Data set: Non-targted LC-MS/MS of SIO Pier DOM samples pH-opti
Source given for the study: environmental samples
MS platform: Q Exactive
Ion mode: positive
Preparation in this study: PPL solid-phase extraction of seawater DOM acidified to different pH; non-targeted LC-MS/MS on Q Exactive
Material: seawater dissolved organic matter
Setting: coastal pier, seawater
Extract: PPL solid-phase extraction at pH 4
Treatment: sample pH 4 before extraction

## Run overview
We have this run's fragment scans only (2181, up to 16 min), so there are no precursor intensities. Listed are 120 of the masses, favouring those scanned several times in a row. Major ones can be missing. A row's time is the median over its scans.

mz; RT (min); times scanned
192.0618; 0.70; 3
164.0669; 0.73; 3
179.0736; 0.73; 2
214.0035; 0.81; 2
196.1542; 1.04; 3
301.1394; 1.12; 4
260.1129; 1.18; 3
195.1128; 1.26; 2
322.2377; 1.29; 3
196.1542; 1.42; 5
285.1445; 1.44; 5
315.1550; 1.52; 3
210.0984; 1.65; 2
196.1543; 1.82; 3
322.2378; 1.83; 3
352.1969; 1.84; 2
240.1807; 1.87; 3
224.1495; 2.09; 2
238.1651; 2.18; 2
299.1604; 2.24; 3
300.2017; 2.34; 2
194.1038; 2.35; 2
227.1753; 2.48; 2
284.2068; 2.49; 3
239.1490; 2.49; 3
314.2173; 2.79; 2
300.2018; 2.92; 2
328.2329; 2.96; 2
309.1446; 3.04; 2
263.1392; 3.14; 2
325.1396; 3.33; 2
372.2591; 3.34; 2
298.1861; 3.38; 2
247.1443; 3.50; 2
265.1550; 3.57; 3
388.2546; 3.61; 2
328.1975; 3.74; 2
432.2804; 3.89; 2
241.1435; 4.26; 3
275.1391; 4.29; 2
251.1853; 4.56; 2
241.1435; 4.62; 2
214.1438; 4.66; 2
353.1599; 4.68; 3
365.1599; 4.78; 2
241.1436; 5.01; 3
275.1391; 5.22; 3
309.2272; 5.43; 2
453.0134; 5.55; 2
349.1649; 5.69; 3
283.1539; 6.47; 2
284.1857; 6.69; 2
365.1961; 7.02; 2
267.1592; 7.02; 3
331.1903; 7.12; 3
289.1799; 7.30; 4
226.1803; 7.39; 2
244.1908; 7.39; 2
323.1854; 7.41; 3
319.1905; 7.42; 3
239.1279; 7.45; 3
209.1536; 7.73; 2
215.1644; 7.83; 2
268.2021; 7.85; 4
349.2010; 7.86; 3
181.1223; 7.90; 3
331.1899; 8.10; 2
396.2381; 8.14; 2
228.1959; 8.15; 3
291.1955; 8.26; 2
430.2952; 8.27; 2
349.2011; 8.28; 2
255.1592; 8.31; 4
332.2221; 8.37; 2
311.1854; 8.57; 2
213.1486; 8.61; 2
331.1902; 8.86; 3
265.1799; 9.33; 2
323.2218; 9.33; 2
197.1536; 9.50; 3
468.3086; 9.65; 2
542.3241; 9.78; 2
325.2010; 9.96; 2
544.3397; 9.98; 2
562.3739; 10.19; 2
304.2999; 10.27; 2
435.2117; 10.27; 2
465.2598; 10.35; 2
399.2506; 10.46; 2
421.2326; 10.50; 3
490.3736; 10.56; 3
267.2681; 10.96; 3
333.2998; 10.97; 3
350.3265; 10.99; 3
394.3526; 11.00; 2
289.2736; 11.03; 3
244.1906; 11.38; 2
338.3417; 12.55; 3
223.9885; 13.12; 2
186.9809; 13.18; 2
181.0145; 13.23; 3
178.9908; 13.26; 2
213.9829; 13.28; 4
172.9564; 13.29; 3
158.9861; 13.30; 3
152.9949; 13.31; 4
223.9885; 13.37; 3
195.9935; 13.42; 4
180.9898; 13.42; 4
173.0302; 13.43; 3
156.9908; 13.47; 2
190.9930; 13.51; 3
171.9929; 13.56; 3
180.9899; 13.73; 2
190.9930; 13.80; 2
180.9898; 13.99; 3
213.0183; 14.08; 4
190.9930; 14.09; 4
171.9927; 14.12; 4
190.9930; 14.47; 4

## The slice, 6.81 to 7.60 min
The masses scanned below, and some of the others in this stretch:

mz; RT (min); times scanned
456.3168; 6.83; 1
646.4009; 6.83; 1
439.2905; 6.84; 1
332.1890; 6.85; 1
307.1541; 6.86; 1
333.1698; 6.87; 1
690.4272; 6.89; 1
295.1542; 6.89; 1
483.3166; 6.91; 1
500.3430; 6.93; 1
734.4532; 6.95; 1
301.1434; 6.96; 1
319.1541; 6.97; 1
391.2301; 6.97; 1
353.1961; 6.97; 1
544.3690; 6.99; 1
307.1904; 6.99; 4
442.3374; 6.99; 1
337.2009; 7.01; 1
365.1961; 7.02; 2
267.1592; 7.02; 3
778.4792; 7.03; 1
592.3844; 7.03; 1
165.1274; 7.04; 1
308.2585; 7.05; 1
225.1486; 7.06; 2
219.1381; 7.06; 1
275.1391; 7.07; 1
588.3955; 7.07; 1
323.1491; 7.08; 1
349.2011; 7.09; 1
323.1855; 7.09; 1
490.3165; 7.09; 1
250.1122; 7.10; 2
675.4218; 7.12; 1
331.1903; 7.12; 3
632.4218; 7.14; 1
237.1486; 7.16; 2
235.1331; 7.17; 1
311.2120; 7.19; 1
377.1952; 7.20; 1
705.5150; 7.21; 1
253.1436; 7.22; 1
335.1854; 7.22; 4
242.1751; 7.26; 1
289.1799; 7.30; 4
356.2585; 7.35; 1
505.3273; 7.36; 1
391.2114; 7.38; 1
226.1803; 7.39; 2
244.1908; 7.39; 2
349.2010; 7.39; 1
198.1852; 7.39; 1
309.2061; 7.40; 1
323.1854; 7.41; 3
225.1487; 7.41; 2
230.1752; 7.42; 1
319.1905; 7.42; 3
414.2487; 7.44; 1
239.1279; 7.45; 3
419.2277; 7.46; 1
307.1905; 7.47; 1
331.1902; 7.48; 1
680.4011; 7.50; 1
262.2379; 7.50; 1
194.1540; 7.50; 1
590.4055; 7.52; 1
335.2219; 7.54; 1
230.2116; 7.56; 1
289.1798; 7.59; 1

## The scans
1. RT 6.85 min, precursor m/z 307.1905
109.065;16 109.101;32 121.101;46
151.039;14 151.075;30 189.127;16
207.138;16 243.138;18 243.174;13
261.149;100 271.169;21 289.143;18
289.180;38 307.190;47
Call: Best ion formula, uncertain: C18H27O4+.
Peak assignments:
109.065 C7H9O+
109.101 C8H13+
121.101 C9H13+
151.039 C8H7O3+
151.075 C9H11O2+
189.127 C13H17O+
207.138 C13H19O2+
243.138 C16H19O2+
243.174 C17H23O+ loss of CH2O2 + H2O
261.149 C16H21O3+ loss of C2H6O
271.169 C18H23O2+ loss of 2 H2O
289.180 C18H25O3+ loss of H2O
307.190 C18H27O4+ precursor

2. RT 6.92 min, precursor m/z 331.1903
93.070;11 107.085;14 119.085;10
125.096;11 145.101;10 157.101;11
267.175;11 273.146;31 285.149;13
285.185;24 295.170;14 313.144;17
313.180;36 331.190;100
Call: Composition C20H27O4+; not identified further. This scan alone may not settle the call.
Peak assignments:
93.070 C7H9+
107.085 C8H11+
119.085 C9H11+
125.096 C8H13O+
145.101 C11H13+
157.101 C12H13+
267.175 C19H23O+ loss of CH2O2 + H2O
285.185 C19H25O2+ loss of CH2O2
295.170 C20H23O2+ loss of 2 H2O
313.180 C20H25O3+ loss of H2O
331.190 C20H27O4+ precursor

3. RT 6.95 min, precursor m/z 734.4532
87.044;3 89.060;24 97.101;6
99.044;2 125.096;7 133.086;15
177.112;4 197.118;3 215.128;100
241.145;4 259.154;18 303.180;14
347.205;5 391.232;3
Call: Likely formula C33H64O16 ([M+NH4]+, ion C33H68NO16+).
Peak assignments:
89.060 C4H9O2+
97.101 C7H13+
125.096 C8H13O+
133.086 C6H13O3+
215.128 C11H19O4+
259.154 C13H23O5+
303.180 C15H27O6+

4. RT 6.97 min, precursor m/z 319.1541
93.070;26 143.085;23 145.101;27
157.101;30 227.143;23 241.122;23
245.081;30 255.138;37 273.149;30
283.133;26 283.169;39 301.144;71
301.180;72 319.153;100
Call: Composition C18H23O5+; not identified further.
Peak assignments:
93.070 C7H9+
143.085 C11H11+
145.101 C11H13+
157.101 C12H13+
227.143 C16H19O+ loss of C2H4O4
241.122 C16H17O2+ loss of C2H6O3
245.081 C14H13O4+ loss of C4H10O
255.138 C17H19O2+ loss of CH2O2 + H2O
273.149 C17H21O3+ loss of CH2O2
283.133 C18H19O3+ loss of 2 H2O
301.144 C18H21O4+ loss of H2O
319.153 C18H23O5+ precursor

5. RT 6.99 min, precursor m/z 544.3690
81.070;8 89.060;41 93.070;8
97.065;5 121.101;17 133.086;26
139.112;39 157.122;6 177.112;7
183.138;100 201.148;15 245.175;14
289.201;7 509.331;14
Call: Likely formula C25H50O11 ([M+NH4]+, ion C25H54NO11+).
Peak assignments:
81.070 C6H9+
89.060 C4H9O2+
93.070 C7H9+
97.065 C6H9O+
121.101 C9H13+
133.086 C6H13O3+
139.112 C9H15O+
157.122 C9H17O2+
177.112 C8H17O4+
183.138 C11H19O2+
201.148 C11H21O3+
245.175 C13H25O4+
289.201 C15H29O5+
509.331 C25H49O10+ loss of H2O + NH3

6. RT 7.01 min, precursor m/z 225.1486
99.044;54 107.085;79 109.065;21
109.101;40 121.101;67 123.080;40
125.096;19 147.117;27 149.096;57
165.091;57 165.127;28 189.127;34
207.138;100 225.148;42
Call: Level 3: related to the [M+H]+ ion of 7-methylidene-10-oxo-4-propan-2-ylundec-5-enoic acid, C=C(C=CC(CCC(=O)O)C(C)C)CCC(C)=O, with -C2H4 (-28.0313 Da). (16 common, 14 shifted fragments) Ion C13H21O3+, neutral C13H20O3. The link is tentative.
Peak assignments:
99.044 C5H7O2+
107.085 C8H11+
109.065 C7H9O+
109.101 C8H13+
121.101 C9H13+
123.080 C8H11O+
147.117 C11H15+ loss of C2H6O3
149.096 C10H13O+ loss of C3H8O2
165.091 C10H13O2+ loss of C3H8O
165.127 C11H17O+ loss of C2H4O2
189.127 C13H17O+ loss of 2 H2O
207.138 C13H19O2+ loss of H2O
225.148 C13H21O3+ precursor

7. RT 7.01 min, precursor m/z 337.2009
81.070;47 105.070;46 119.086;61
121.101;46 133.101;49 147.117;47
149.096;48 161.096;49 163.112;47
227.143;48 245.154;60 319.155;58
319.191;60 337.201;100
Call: Composition C19H29O5+; not identified further.
Peak assignments:
81.070 C6H9+
105.070 C8H9+
119.086 C9H11+
121.101 C9H13+
133.101 C10H13+
147.117 C11H15+
149.096 C10H13O+
161.096 C11H13O+
163.112 C11H15O+
227.143 C16H19O+
245.154 C16H21O2+ loss of C3H8O3
337.201 C19H29O5+ precursor

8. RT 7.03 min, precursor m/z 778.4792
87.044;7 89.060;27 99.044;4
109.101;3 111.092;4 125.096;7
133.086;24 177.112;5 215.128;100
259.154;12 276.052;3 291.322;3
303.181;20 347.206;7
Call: Likely formula C35H68O17 ([M+NH4]+, ion C35H72NO17+).
Peak assignments:
87.044 C4H7O2+
89.060 C4H9O2+
99.044 C5H7O2+
125.096 C8H13O+
133.086 C6H13O3+
177.112 C8H17O4+
215.128 C11H19O4+
259.154 C13H23O5+
303.181 C15H27O6+
347.206 C17H31O7+
Structure candidates for C35H68O17 [M+NH4]+, most likely first:
O=C(O)CCCCCCCC(=O)OCCOCCOCCOCCOCCOCCOCCOCCOCCOCCOCCOCCOCCO (in silico) 22%
not listed 78%

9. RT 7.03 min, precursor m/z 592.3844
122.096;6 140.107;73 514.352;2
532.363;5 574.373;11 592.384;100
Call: Composition C33H54NO8+; not identified further.
Peak assignments:
122.096 C8H12N+
140.107 C8H14NO+
532.363 C31H50NO6+ loss of C2H4O2
574.373 C33H52NO7+ loss of H2O
592.384 C33H54NO8+ precursor

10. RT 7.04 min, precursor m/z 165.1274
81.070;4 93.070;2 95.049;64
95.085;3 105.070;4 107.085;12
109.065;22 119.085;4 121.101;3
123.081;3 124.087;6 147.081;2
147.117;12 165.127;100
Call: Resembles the [M+H]+ spectrum of Cashmeran (CC1C(C)(C)C2=C(C(=O)CCC2)C1(C)C, m/z 207.1743); the precursor differs by -C3H6. (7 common, 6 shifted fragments) That gives C11H16O ([M+H]+). The scaffold is a hypothesis.
Peak assignments:
81.070 C6H9+ loss of C5H8O
93.070 C7H9+ loss of C4H8O
95.049 C6H7O+ loss of C5H10
95.085 C7H11+ loss of C4H6O
105.070 C8H9+ loss of C3H8O
107.085 C8H11+ loss of C3H6O
109.065 C7H9O+ loss of C4H8
119.085 C9H11+ loss of C2H6O
121.101 C9H13+ loss of C2H4O
123.081 C8H11O+ loss of C3H6
147.117 C11H15+ loss of H2O
165.127 C11H17O+ precursor

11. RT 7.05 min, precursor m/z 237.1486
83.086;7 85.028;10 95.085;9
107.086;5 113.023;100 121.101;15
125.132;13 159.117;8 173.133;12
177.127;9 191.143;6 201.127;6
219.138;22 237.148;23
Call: Composition C14H21O3+; not identified further.
Peak assignments:
83.086 C6H11+
85.028 C4H5O2+
95.085 C7H11+
107.086 C8H11+
113.023 C5H5O3+
121.101 C9H13+
125.132 C9H17+
159.117 C12H15+ loss of C2H6O3
173.133 C13H17+ loss of CH2O2 + H2O
177.127 C12H17O+ loss of C2H4O2
191.143 C13H19O+ loss of CH2O2
201.127 C14H17O+ loss of 2 H2O
219.138 C14H19O2+ loss of H2O
237.148 C14H21O3+ precursor

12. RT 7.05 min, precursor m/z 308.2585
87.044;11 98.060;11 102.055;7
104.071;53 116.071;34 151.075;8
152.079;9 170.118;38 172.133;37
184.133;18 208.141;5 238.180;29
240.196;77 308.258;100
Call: Composition C19H34NO2+; not identified further.
Peak assignments:
87.044 C4H7O2+
98.060 C5H8NO+
102.055 C4H8NO2+
104.071 C4H10NO2+
116.071 C5H10NO2+
151.075 C9H11O2+
170.118 C9H16NO2+
172.133 C9H18NO2+
184.133 C10H18NO2+
238.180 C14H24NO2+ loss of C5H10
240.196 C14H26NO2+ loss of C5H8
308.258 C19H34NO2+ precursor

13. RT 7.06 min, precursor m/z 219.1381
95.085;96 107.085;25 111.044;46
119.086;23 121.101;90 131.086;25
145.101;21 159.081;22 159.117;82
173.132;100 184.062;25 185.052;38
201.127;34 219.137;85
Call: Composition C14H19O2+; not identified further.
Peak assignments:
95.085 C7H11+
107.085 C8H11+
111.044 C6H7O2+
119.086 C9H11+
121.101 C9H13+ loss of C5H6O2
131.086 C10H11+ loss of C4H8O2
145.101 C11H13+ loss of C3H6O2
159.081 C11H11O+ loss of C3H8O
159.117 C12H15+ loss of C2H4O2
173.132 C13H17+ loss of CH2O2
201.127 C14H17O+ loss of H2O
219.137 C14H19O2+ precursor

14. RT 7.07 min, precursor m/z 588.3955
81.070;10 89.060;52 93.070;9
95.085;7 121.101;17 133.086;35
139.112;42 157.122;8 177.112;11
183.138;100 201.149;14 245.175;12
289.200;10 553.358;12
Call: Likely formula C27H54O12 ([M+NH4]+, ion C27H58NO12+).
Peak assignments:
81.070 C6H9+
89.060 C4H9O2+
93.070 C7H9+
95.085 C7H11+
121.101 C9H13+
133.086 C6H13O3+
139.112 C9H15O+
157.122 C9H17O2+
177.112 C8H17O4+
183.138 C11H19O2+
201.149 C11H21O3+
245.175 C13H25O4+
289.200 C15H29O5+
553.358 C27H53O11+ loss of H2O + NH3

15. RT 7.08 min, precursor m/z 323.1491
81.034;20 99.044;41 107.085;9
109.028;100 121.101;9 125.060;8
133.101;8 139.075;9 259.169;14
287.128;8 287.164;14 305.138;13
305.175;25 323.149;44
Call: Likely formula C17H22O6 ([M+H]+, ion C17H23O6+).
Peak assignments:
81.034 C5H5O+
99.044 C5H7O2+
107.085 C8H11+
109.028 C6H5O2+
121.101 C9H13+
125.060 C7H9O2+
133.101 C10H13+
139.075 C8H11O2+
287.128 C17H19O4+ loss of 2 H2O
305.138 C17H21O5+ loss of H2O
323.149 C17H23O6+ precursor

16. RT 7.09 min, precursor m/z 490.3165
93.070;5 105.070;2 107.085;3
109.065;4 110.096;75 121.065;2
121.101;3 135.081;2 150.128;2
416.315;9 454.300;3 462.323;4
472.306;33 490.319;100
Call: Composition C28H44NO6+; not identified further.
Peak assignments:
93.070 C7H9+
107.085 C8H11+
109.065 C7H9O+
110.096 C7H12N+
416.315 C26H42NO3+ loss of C2H2O3
472.306 C28H42NO5+ loss of H2O
490.319 C28H44NO6+ precursor

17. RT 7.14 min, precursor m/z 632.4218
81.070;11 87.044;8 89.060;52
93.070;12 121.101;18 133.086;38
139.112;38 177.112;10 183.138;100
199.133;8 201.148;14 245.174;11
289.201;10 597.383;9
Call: Likely formula C29H58O13 ([M+NH4]+, ion C29H62NO13+).
Peak assignments:
81.070 C6H9+
87.044 C4H7O2+
89.060 C4H9O2+
93.070 C7H9+
121.101 C9H13+
133.086 C6H13O3+
139.112 C9H15O+
177.112 C8H17O4+
183.138 C11H19O2+
199.133 C11H19O3+
201.148 C11H21O3+
245.174 C13H25O4+
289.201 C15H29O5+
597.383 C29H57O12+ loss of H2O + NH3

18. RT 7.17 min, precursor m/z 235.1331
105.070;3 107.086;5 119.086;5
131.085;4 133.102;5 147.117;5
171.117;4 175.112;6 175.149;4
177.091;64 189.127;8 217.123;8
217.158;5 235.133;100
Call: Composition C14H19O3+; not identified further.
Peak assignments:
105.070 C8H9+
107.086 C8H11+
119.086 C9H11+
131.085 C10H11+
133.102 C10H13+
147.117 C11H15+ loss of C3H4O3
171.117 C13H15+ loss of CH2O2 + H2O
175.112 C12H15O+ loss of C2H4O2
177.091 C11H13O2+ loss of C3H6O
189.127 C13H17O+ loss of CH2O2
217.123 C14H17O2+ loss of H2O
235.133 C14H19O3+ precursor

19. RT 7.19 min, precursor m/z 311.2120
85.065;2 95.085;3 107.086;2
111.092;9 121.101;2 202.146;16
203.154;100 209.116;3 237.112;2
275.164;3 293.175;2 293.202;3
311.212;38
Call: Composition C20H27N2O+; not identified further.
Peak assignments:
111.092 C6H11N2+
202.146 C13H18N2+•
203.154 C13H19N2+
311.212 C20H27N2O+ precursor

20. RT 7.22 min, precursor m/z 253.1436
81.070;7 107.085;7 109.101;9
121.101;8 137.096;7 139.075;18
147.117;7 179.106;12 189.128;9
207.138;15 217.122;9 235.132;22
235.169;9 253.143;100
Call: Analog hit: artemisinin | CC1CCC2C(C)C(=O)OC3OC4(C)CCC1C32OO4 | [M+H-H2O]+ | delta -12.0000 | -C. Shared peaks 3, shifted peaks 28. That gives C14H21O4+. The scaffold is a hypothesis.
Peak assignments:
81.070 C6H9+
107.085 C8H11+
109.101 C8H13+
121.101 C9H13+
137.096 C9H13O+
139.075 C8H11O2+
147.117 C11H15+
179.106 C11H15O2+ loss of C3H6O2
189.128 C13H17O+ loss of CH2O2 + H2O
207.138 C13H19O2+ loss of CH2O2
217.122 C14H17O2+ loss of 2 H2O
235.132 C14H19O3+ loss of H2O
253.143 C14H21O4+ precursor

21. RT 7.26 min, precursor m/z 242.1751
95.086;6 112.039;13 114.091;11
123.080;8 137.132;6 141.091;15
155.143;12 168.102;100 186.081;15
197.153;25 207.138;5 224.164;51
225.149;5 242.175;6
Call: Likely formula C13H23NO3 ([M+H]+, ion C13H24NO3+).
Peak assignments:
95.086 C7H11+
112.039 C5H6NO2+
114.091 C6H12NO+
123.080 C8H11O+
137.132 C10H17+
141.091 C8H13O2+
155.143 C10H19O+ loss of C3H5NO2
168.102 C9H14NO2+ loss of C4H10O
197.153 C12H21O2+ loss of CH3NO
207.138 C13H19O2+ loss of H2O + NH3
224.164 C13H22NO2+ loss of H2O
225.149 C13H21O3+ loss of NH3
242.175 C13H24NO3+ precursor

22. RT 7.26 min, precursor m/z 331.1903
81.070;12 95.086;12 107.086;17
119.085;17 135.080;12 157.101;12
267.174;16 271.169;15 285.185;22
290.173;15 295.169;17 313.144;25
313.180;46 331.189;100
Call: Composition C20H27O4+; not identified further.
Peak assignments:
81.070 C6H9+
95.086 C7H11+
107.086 C8H11+
119.085 C9H11+
135.080 C9H11O+
157.101 C12H13+
267.174 C19H23O+ loss of CH2O2 + H2O
271.169 C18H23O2+ loss of C2H4O2
285.185 C19H25O2+ loss of CH2O2
295.169 C20H23O2+ loss of 2 H2O
313.180 C20H25O3+ loss of H2O
331.189 C20H27O4+ precursor

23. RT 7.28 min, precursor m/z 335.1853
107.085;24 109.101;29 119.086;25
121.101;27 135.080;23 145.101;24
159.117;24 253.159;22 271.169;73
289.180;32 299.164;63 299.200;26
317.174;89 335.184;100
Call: Composition C19H27O5+; not identified further.
Peak assignments:
107.085 C8H11+
109.101 C8H13+
119.086 C9H11+
121.101 C9H13+
135.080 C9H11O+
145.101 C11H13+
159.117 C12H15+
253.159 C18H21O+
271.169 C18H23O2+ loss of CH2O2 + H2O
289.180 C18H25O3+ loss of CH2O2
299.164 C19H23O3+ loss of 2 H2O
317.174 C19H25O4+ loss of H2O
335.184 C19H27O5+ precursor

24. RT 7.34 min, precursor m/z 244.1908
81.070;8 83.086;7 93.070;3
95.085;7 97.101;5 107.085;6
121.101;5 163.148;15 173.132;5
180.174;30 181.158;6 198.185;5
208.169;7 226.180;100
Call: Likely formula C13H25NO3 ([M+H]+, ion C13H26NO3+). Class: Fatty Acyls.
Peak assignments:
81.070 C6H9+
83.086 C6H11+
95.085 C7H11+
97.101 C7H13+
107.085 C8H11+
121.101 C9H13+
163.148 C12H19+
173.132 C13H17+
180.174 C12H22N+ loss of CH2O2 + H2O
181.158 C12H21O+ loss of CH5NO2
198.185 C12H24NO+ loss of CH2O2
208.169 C13H22NO+ loss of 2 H2O
226.180 C13H24NO2+ loss of H2O
Structure candidates for C13H25NO3 [M+H]+, most likely first:
13-amino-13-oxotridecanoic acid, NC(=O)CCCCCCCCCCCC(=O)O (in silico) 21%
not listed 79%

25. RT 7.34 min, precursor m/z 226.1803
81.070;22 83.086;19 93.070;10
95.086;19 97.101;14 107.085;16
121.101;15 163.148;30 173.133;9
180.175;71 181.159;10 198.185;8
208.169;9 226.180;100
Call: Appears at about the same time as scan 24, and the two masses fit one molecule, C13H25NO3, as [M+H]+ there and [M+H-H2O]+ here. That would make the ion C13H24NO2+.
Peak assignments:
81.070 C6H9+
83.086 C6H11+
93.070 C7H9+
95.086 C7H11+
97.101 C7H13+
107.085 C8H11+
121.101 C9H13+
163.148 C12H19+ loss of CH5NO2
173.133 C13H17+ loss of 2 H2O + NH3
180.175 C12H22N+ loss of CH2O2
181.159 C12H21O+ loss of CH3NO
208.169 C13H22NO+ loss of H2O
226.180 C13H24NO2+ precursor

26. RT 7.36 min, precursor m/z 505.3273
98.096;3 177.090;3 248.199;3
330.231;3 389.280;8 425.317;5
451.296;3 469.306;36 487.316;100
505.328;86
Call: Composition C28H45N2O6+; not identified further.
Peak assignments:
389.280 C23H37N2O3+
425.317 C27H41N2O2+ loss of CH4O4
469.306 C28H41N2O4+ loss of 2 H2O
487.316 C28H43N2O5+ loss of H2O
505.328 C28H45N2O6+ precursor

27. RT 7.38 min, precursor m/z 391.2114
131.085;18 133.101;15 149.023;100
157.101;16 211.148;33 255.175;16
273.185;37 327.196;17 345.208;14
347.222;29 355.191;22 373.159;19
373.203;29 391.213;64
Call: Composition C22H31O6+; not identified further.
Peak assignments:
131.085 C10H11+
133.101 C10H13+
149.023 C8H5O3+
157.101 C12H13+
211.148 C16H19+
255.175 C18H23O+
273.185 C18H25O2+
347.222 C21H31O4+ loss of CO2
355.191 C22H27O4+ loss of 2 H2O
391.213 C22H31O6+ precursor

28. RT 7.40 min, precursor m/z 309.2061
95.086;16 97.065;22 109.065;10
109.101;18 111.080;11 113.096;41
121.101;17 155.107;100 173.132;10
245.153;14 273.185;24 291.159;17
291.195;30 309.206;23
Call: Composition C18H29O4+; not identified further.
Peak assignments:
95.086 C7H11+
97.065 C6H9O+
109.065 C7H9O+
109.101 C8H13+
111.080 C7H11O+
113.096 C7H13O+
121.101 C9H13+
155.107 C9H15O2+
173.132 C13H17+
245.153 C16H21O2+
273.185 C18H25O2+ loss of 2 H2O
291.195 C18H27O3+ loss of H2O
309.206 C18H29O4+ precursor

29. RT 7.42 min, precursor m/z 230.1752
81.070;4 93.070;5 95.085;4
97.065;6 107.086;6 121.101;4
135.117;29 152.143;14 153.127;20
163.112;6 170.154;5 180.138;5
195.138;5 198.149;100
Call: Likely formula C12H23NO3 ([M+H]+, ion C12H24NO3+). Class: Fatty Acyls.
Peak assignments:
93.070 C7H9+
95.085 C7H11+
97.065 C6H9O+
107.086 C8H11+
135.117 C10H15+
152.143 C10H18N+ loss of C2H6O3
153.127 C10H17O+ loss of C2H7NO2
163.112 C11H15O+
170.154 C10H20NO+ loss of C2H4O2
180.138 C11H18NO+
195.138 C12H19O2+ loss of H2O + NH3
198.149 C11H20NO2+ loss of CH4O

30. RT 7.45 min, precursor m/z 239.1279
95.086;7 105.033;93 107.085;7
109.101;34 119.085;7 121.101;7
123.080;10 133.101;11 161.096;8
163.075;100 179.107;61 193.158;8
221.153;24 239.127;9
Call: Likely formula C13H18O4 ([M+H]+, ion C13H19O4+). Class: Benzene and substituted derivatives.
Peak assignments:
95.086 C7H11+
105.033 C7H5O+
107.085 C8H11+
109.101 C8H13+
119.085 C9H11+
121.101 C9H13+
123.080 C8H11O+
133.101 C10H13+
161.096 C11H13O+ loss of C2H6O3
163.075 C10H11O2+ loss of C3H8O2
179.107 C11H15O2+ loss of C2H4O2
239.127 C13H19O4+ precursor

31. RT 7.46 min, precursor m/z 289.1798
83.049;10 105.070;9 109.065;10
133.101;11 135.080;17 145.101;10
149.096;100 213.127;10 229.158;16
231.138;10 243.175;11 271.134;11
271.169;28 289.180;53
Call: Composition C18H25O3+; not identified further.
Peak assignments:
83.049 C5H7O+
105.070 C8H9+
109.065 C7H9O+
133.101 C10H13+
135.080 C9H11O+
145.101 C11H13+
149.096 C10H13O+
213.127 C15H17O+ loss of C3H8O2
229.158 C16H21O+ loss of C2H4O2
231.138 C15H19O2+ loss of C3H6O
243.175 C17H23O+ loss of CH2O2
271.169 C18H23O2+ loss of H2O
289.180 C18H25O3+ precursor

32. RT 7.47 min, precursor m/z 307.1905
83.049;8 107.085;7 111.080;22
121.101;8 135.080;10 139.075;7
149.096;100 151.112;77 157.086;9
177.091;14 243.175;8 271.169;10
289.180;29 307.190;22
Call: Composition C18H27O4+; not identified further.
Peak assignments:
83.049 C5H7O+
107.085 C8H11+
111.080 C7H11O+
121.101 C9H13+
135.080 C9H11O+
139.075 C8H11O2+
149.096 C10H13O+
151.112 C10H15O+
157.086 C8H13O3+
177.091 C11H13O2+
243.175 C17H23O+ loss of CH2O2 + H2O
271.169 C18H23O2+ loss of 2 H2O
289.180 C18H25O3+ loss of H2O
307.190 C18H27O4+ precursor

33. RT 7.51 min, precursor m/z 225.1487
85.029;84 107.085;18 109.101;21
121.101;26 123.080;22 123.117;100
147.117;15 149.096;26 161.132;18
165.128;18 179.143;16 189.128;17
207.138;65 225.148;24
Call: Composition C13H21O3+; not identified further.
Peak assignments:
85.029 C4H5O2+
107.085 C8H11+
109.101 C8H13+
121.101 C9H13+
123.080 C8H11O+
123.117 C9H15+
147.117 C11H15+ loss of C2H6O3
149.096 C10H13O+ loss of C3H8O2
161.132 C12H17+ loss of CH2O2 + H2O
165.128 C11H17O+ loss of C2H4O2
179.143 C12H19O+ loss of CH2O2
189.128 C13H17O+ loss of 2 H2O
207.138 C13H19O2+ loss of H2O
225.148 C13H21O3+ precursor

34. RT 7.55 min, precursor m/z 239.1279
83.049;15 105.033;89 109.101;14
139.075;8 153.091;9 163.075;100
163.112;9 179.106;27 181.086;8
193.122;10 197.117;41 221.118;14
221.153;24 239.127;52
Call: Likely formula C13H18O4 ([M+H]+, ion C13H19O4+). Class: Benzene and substituted derivatives.
Peak assignments:
83.049 C5H7O+
105.033 C7H5O+
109.101 C8H13+
139.075 C8H11O2+
153.091 C9H13O2+ loss of C4H6O2
163.075 C10H11O2+ loss of C3H8O2
163.112 C11H15O+ loss of C2H4O3
179.106 C11H15O2+ loss of C2H4O2
181.086 C10H13O3+ loss of C3H6O
193.122 C12H17O2+ loss of CH2O2
197.117 C11H17O3+ loss of C2H2O
221.118 C13H17O3+ loss of H2O
239.127 C13H19O4+ precursor

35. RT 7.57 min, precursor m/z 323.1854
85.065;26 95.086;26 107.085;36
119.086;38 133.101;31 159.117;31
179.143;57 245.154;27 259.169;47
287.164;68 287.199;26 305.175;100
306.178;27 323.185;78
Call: Likely formula C18H26O5 ([M+H]+, ion C18H27O5+).
Peak assignments:
85.065 C5H9O+
95.086 C7H11+
107.085 C8H11+
119.086 C9H11+
133.101 C10H13+
159.117 C12H15+
179.143 C12H19O+
245.154 C16H21O2+ loss of C2H6O3
259.169 C17H23O2+ loss of CH2O2 + H2O
287.164 C18H23O3+ loss of 2 H2O
305.175 C18H25O4+ loss of H2O
323.185 C18H27O5+ precursor

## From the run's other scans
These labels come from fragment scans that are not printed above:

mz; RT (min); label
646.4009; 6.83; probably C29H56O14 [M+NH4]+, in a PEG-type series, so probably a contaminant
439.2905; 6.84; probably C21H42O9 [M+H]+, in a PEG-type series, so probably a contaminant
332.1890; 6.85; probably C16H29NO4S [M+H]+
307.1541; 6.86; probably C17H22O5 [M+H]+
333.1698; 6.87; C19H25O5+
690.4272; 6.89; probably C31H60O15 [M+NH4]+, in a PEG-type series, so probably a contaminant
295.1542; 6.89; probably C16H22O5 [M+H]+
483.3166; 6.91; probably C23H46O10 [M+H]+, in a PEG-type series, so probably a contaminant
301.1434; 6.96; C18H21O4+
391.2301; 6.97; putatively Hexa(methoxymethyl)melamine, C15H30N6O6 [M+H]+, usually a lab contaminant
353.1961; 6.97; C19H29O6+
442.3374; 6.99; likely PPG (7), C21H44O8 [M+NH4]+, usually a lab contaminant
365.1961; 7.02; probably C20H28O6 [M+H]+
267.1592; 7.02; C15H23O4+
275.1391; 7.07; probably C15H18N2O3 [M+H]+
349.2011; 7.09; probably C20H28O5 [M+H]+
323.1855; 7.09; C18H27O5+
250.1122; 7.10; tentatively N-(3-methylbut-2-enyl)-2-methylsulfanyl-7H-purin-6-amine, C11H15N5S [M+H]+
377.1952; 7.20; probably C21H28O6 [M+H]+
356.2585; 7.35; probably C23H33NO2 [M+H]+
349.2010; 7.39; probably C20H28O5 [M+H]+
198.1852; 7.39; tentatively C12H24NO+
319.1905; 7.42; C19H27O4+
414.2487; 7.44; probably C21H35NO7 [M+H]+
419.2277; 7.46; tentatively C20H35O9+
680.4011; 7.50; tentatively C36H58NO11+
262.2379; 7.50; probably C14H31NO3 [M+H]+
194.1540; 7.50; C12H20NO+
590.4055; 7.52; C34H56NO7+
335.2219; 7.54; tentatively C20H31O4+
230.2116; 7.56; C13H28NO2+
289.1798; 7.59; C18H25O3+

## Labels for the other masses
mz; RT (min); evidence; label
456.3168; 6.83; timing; probably [M+NH4]+ of the molecule that gives 439.2905 (C21H42O9), in a PEG-type series, so probably a contaminant
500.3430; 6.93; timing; probably [M+NH4]+ of the molecule that gives 483.3166 (C23H46O10), in a PEG-type series, so probably a contaminant
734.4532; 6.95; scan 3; probably C33H64O16 [M+NH4]+, in a PEG-type series, so probably a contaminant
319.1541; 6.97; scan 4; C18H23O5+
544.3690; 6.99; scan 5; probably C25H50O11 [M+NH4]+, in a PEG-type series, so probably a contaminant
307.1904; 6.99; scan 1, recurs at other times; tentatively C18H27O4+ (perhaps background, or a peak's tail)
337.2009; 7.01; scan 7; C19H29O5+
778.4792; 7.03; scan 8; probably C35H68O17 [M+NH4]+, in a PEG-type series, so probably a contaminant
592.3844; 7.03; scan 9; C33H54NO8+
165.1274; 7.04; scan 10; probably C11H16O [M+H]+
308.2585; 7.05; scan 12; C19H34NO2+
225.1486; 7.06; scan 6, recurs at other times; probably C13H20O3 [M+H]+ (perhaps background, or a peak's tail)
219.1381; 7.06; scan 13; C14H19O2+
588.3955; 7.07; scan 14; probably C27H54O12 [M+NH4]+, in a PEG-type series, so probably a contaminant
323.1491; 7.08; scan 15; probably C17H22O6 [M+H]+
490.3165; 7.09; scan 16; C28H44NO6+
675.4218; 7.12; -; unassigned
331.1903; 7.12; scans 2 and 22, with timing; probably [M+H-H2O]+ of the molecule that gives 349.2011 (C20H28O5)
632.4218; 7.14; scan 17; probably C29H58O13 [M+NH4]+, in a PEG-type series, so probably a contaminant
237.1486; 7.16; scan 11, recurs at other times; C14H21O3+ (perhaps background, or a peak's tail)
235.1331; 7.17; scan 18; C14H19O3+
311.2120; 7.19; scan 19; C20H27N2O+
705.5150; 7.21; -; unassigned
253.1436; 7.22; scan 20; C14H21O4+
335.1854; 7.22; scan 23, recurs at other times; C19H27O5+ (perhaps background, or a peak's tail)
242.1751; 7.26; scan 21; probably C13H23NO3 [M+H]+
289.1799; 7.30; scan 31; C18H25O3+
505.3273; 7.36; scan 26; C28H45N2O6+
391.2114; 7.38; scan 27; C22H31O6+
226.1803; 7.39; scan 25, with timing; probably [M+H-H2O]+ of the molecule that gives 244.1908 (C13H25NO3)
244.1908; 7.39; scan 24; probably C13H25NO3 [M+H]+
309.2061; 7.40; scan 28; C18H29O4+
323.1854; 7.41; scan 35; probably C18H26O5 [M+H]+
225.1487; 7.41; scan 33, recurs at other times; C13H21O3+ (perhaps background, or a peak's tail)
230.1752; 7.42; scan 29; probably C12H23NO3 [M+H]+
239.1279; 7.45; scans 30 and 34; probably C13H18O4 [M+H]+
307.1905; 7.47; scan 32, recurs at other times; C18H27O4+ (perhaps background, or a peak's tail)
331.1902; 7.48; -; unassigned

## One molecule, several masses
- At 6.84 min, 2 masses probably come from one molecule, C21H42O9, in a PEG-type series, so probably a contaminant: 439.2905 [M+H]+ and 456.3168 [M+NH4]+.
- At 6.91 min, 2 masses probably come from one molecule, C23H46O10, in a PEG-type series, so probably a contaminant: 483.3166 [M+H]+ and 500.3430 [M+NH4]+.
- At 7.09 min, 2 masses probably come from one molecule, C20H28O5: 349.2011 [M+H]+ and 331.1903 [M+H-H2O]+.
- At 7.39 min, 2 masses probably come from one molecule, C13H25NO3: 244.1908 [M+H]+ and 226.1803 [M+H-H2O]+.